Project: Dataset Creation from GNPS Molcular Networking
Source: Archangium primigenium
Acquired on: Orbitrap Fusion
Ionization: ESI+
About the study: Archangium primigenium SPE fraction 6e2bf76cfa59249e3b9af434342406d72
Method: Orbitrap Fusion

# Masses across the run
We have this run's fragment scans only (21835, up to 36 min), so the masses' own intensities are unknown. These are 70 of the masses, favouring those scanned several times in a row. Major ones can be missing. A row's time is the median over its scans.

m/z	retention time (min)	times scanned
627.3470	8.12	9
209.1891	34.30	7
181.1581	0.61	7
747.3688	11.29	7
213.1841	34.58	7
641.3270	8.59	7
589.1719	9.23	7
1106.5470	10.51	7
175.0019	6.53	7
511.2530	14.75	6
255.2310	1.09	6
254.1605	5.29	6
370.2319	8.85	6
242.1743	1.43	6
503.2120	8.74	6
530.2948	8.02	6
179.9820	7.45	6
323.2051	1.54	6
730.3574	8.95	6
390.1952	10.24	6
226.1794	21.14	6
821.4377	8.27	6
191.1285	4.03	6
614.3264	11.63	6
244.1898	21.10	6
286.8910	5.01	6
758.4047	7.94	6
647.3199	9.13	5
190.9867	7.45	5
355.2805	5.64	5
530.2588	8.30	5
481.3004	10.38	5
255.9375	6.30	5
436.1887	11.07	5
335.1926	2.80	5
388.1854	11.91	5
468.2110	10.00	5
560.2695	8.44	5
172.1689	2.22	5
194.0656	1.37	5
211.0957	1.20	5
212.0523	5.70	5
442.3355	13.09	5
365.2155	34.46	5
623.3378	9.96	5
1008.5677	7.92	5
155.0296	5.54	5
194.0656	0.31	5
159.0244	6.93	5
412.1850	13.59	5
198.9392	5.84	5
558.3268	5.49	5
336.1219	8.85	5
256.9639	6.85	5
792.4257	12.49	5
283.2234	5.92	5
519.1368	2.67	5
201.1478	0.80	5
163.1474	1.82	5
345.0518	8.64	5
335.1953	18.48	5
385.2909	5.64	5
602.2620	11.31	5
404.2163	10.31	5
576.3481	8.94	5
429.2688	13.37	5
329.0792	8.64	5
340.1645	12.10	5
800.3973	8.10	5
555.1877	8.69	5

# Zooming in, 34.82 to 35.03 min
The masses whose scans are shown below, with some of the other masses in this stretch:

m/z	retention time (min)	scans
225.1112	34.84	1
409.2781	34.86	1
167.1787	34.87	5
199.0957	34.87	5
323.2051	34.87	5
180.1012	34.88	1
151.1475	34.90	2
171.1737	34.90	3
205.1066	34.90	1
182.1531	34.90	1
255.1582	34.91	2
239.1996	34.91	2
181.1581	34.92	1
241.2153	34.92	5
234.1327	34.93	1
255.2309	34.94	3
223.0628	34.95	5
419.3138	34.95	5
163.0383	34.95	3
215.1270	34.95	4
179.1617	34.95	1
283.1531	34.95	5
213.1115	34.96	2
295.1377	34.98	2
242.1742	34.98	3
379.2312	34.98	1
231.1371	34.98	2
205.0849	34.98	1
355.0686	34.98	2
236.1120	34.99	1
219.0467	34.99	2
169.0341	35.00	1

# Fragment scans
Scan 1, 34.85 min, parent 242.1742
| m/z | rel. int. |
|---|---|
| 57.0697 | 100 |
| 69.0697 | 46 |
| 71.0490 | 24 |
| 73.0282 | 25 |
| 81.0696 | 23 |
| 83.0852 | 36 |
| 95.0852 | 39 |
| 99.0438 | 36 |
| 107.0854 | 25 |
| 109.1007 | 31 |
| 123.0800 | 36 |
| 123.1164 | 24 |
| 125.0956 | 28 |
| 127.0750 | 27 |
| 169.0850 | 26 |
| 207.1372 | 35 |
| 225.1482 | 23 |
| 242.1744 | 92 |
The ion is C13H24NO3+.
Peaks:
  57.0697 = C4H9+
  69.0697 = C5H9+
  71.0490 = C4H7O+
  73.0282 = C3H5O2+
  81.0696 = C6H9+
  83.0852 = C6H11+
  95.0852 = C7H11+
  99.0438 = C5H7O2+
  107.0854 = C8H11+
  109.1007 = C8H13+
  123.0800 = C8H11O+
  123.1164 = C9H15+
  125.0956 = C8H13O+
  127.0750 = C7H11O2+
  169.0850 = C9H13O3+
  207.1372 = C13H19O2+
  225.1482 = C13H21O3+
  242.1744 = C13H24NO3+ precursor

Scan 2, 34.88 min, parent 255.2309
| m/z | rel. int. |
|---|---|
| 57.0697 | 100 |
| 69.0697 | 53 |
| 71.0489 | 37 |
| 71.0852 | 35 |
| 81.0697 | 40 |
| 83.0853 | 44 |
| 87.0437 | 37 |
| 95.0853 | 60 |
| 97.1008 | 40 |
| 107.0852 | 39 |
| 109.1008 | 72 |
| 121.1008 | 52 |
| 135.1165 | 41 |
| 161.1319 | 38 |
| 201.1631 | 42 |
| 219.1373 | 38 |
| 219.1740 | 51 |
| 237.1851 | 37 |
Likely formula C16H30O2 ([M+H]+, ion C16H31O2+).
Peaks:
  57.0697 = C4H9+
  69.0697 = C5H9+
  71.0489 = C4H7O+
  71.0852 = C5H11+
  81.0697 = C6H9+
  83.0853 = C6H11+
  87.0437 = C4H7O2+
  95.0853 = C7H11+
  97.1008 = C7H13+
  107.0852 = C8H11+
  109.1008 = C8H13+
  121.1008 = C9H13+
  135.1165 = C10H15+

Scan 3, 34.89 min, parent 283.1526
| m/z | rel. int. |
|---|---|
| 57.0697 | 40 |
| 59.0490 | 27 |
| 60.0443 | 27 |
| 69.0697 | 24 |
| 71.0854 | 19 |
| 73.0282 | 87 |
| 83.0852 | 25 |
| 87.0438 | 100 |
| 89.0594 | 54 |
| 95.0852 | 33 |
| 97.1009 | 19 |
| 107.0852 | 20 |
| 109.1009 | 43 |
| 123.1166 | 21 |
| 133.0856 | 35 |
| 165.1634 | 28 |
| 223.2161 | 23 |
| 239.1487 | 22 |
The ion is C15H23O5+.
Peaks:
  57.0697 = C4H9+
  59.0490 = C3H7O+
  69.0697 = C5H9+
  71.0854 = C5H11+
  73.0282 = C3H5O2+
  83.0852 = C6H11+
  87.0438 = C4H7O2+
  89.0594 = C4H9O2+
  95.0852 = C7H11+
  97.1009 = C7H13+
  107.0852 = C8H11+
  109.1009 = C8H13+
  123.1166 = C9H15+
  133.0856 = C6H13O3+
  165.1634 = C12H21+

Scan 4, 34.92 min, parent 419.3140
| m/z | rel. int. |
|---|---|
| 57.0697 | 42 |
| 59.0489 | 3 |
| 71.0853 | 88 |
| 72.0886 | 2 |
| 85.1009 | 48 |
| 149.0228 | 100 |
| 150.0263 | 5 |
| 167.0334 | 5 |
Level 4: C26H42O4 | [M+H]+.
Peaks:
  57.0697 = C4H9+
  71.0853 = C5H11+
  85.1009 = C6H13+
  149.0228 = C8H5O3+
  167.0334 = C8H7O4+

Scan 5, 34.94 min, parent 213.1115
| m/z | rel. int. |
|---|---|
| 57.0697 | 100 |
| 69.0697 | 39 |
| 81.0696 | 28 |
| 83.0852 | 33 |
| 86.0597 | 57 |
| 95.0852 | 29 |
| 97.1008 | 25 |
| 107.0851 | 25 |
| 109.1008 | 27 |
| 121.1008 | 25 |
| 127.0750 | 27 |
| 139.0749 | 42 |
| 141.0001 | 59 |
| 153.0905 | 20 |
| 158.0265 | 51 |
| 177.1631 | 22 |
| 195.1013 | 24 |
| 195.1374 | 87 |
Likely formula C11H16O4 ([M+H]+, ion C11H17O4+).
Peaks:
  57.0697 = C4H9+
  69.0697 = C5H9+
  81.0696 = C6H9+
  83.0852 = C6H11+
  95.0852 = C7H11+
  97.1008 = C7H13+
  107.0851 = C8H11+
  109.1008 = C8H13+
  121.1008 = C9H13+
  127.0750 = C7H11O2+
  139.0749 = C8H11O2+
  153.0905 = C9H13O2+
  195.1013 = C11H15O3+

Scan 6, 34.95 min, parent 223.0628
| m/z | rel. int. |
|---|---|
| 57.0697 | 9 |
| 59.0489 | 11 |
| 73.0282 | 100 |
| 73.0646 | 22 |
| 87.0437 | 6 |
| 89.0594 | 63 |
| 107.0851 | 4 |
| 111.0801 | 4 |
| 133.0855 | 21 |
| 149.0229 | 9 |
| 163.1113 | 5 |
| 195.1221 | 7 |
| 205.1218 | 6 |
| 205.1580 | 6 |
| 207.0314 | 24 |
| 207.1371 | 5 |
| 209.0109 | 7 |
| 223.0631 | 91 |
Fragments with one fitting formula: 133.0855 C6H13O3+, 89.0594 C4H9O2+, 87.0437 C4H7O2+, 73.0646 C4H9O+, 73.0282 C3H5O2+, 59.0489 C3H7O+, 57.0697 C4H9+. Commonly read as 133.0855 (polyethylene glycol unit), 89.0594 (polyethylene glycol unit), though other structures fit.

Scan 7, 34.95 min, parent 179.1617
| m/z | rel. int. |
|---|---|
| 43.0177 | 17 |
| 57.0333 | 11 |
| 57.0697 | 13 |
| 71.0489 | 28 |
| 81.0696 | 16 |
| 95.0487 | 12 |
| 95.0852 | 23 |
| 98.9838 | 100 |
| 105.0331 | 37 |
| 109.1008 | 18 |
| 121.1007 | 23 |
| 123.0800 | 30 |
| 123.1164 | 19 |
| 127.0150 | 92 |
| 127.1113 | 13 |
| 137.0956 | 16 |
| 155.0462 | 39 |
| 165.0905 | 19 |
No annotation.

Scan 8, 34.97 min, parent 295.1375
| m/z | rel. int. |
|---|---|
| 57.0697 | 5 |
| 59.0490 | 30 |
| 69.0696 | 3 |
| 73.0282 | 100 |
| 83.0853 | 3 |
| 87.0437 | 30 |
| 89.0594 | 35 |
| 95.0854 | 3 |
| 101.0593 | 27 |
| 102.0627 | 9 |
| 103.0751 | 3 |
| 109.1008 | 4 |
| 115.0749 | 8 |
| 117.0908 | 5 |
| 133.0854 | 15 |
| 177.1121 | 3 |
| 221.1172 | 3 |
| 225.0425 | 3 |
Likely formula C12H22O8 ([M+H]+, ion C12H23O8+).
Peaks:
  57.0697 = C4H9+
  59.0490 = C3H7O+
  73.0282 = C3H5O2+
  87.0437 = C4H7O2+
  89.0594 = C4H9O2+
  101.0593 = C5H9O2+
  109.1008 = C8H13+
  115.0749 = C6H11O2+
  117.0908 = C6H13O2+
  133.0854 = C6H13O3+

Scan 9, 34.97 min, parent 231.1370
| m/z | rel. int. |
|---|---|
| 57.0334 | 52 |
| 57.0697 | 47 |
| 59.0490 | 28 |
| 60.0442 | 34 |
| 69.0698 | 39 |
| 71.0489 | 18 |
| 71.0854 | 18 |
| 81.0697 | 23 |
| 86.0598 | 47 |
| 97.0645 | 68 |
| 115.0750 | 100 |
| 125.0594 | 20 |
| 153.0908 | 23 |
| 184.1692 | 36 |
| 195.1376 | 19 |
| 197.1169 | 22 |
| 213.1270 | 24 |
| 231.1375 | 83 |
The ion is C15H19O2+.
Peaks:
  57.0334 = C3H5O+
  57.0697 = C4H9+
  59.0490 = C3H7O+
  69.0698 = C5H9+
  71.0489 = C4H7O+
  71.0854 = C5H11+
  81.0697 = C6H9+
  97.0645 = C6H9O+
  115.0750 = C6H11O2+
  125.0594 = C7H9O2+
  153.0908 = C9H13O2+
  213.1270 = C15H17O+
  231.1375 = C15H19O2+ precursor

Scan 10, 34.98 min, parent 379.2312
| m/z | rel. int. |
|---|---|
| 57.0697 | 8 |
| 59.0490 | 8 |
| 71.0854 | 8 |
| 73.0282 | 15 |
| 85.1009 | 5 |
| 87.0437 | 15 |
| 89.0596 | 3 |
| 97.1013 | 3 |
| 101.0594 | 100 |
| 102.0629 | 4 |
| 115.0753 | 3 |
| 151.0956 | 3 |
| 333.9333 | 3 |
Best formula C18H34O8 as [M+H]+; not identified further.
Peaks:
  57.0697 = C4H9+
  59.0490 = C3H7O+
  71.0854 = C5H11+
  73.0282 = C3H5O2+
  85.1009 = C6H13+
  87.0437 = C4H7O2+
  101.0594 = C5H9O2+

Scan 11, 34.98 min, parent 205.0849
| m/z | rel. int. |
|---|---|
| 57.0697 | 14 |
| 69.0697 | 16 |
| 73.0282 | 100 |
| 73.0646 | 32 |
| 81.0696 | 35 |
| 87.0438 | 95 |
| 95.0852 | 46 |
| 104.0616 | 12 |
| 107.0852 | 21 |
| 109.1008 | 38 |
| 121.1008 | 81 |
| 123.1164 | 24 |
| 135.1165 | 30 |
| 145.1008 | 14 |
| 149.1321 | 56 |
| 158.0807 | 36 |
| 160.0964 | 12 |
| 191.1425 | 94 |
Best ion formula, uncertain: C12H13O3+. The call may need more than this one scan.
Peaks:
  57.0697 = C4H9+
  69.0697 = C5H9+
  73.0282 = C3H5O2+
  73.0646 = C4H9O+
  81.0696 = C6H9+
  87.0438 = C4H7O2+
  104.0616 = C8H8+•
  107.0852 = C8H11+
  121.1008 = C9H13+

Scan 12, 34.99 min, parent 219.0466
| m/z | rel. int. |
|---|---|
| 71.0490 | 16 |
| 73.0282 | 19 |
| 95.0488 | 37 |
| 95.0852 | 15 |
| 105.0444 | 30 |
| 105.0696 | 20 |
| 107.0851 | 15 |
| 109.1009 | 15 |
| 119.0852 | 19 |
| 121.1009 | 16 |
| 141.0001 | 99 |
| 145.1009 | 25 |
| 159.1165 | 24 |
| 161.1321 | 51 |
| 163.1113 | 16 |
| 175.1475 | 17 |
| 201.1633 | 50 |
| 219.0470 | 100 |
Diphenylsulfone, O=S(=O)(c1ccccc1)c1ccccc1; C12H10O2S, [M+H]+. No standard was run.

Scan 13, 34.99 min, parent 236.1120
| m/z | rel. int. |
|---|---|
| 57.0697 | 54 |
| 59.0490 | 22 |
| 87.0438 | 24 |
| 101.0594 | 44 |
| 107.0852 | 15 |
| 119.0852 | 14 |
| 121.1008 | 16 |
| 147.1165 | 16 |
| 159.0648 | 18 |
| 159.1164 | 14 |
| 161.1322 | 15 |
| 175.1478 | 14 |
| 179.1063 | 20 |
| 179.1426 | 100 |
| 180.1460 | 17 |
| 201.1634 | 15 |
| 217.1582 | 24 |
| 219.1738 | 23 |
Best ion formula, uncertain: C9H18NO6+.

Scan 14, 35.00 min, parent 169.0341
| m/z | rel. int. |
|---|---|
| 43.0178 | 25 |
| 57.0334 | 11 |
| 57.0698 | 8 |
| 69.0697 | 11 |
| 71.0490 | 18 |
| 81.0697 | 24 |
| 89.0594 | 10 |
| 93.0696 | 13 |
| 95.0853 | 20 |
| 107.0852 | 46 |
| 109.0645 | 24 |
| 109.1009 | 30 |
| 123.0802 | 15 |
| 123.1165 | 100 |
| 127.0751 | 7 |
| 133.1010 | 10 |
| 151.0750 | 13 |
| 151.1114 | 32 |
No annotation.

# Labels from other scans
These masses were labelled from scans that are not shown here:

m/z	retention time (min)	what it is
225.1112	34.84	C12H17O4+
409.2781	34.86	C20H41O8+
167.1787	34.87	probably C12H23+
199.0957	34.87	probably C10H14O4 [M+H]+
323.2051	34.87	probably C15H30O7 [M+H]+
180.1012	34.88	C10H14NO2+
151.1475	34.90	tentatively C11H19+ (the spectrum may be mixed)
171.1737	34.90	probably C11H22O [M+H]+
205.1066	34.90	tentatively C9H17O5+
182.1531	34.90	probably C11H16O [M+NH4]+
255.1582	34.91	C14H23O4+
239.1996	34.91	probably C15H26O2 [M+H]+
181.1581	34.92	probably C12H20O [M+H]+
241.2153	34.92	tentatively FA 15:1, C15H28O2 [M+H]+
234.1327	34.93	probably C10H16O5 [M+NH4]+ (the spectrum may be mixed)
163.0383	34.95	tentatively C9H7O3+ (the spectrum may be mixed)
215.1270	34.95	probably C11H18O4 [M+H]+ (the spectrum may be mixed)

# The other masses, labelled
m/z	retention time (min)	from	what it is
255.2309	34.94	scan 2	probably C16H30O2 [M+H]+
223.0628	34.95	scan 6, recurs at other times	unassigned (perhaps background, or a peak's tail)
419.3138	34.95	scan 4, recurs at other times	probably C26H42O4 [M+H]+ (perhaps background, or a peak's tail)
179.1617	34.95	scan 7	unassigned
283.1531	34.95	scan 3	C15H23O5+
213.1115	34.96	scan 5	probably C11H16O4 [M+H]+
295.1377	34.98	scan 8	probably C12H22O8 [M+H]+
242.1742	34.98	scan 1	C13H24NO3+
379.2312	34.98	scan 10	probably C18H34O8 [M+H]+
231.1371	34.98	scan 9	C15H19O2+
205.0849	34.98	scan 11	tentatively C12H13O3+
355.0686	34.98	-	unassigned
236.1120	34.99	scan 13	tentatively C9H18NO6+
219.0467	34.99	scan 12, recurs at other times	likely Diphenylsulfone, C12H10O2S [M+H]+, usually a lab contaminant (perhaps background, or a peak's tail)
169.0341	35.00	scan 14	unassigned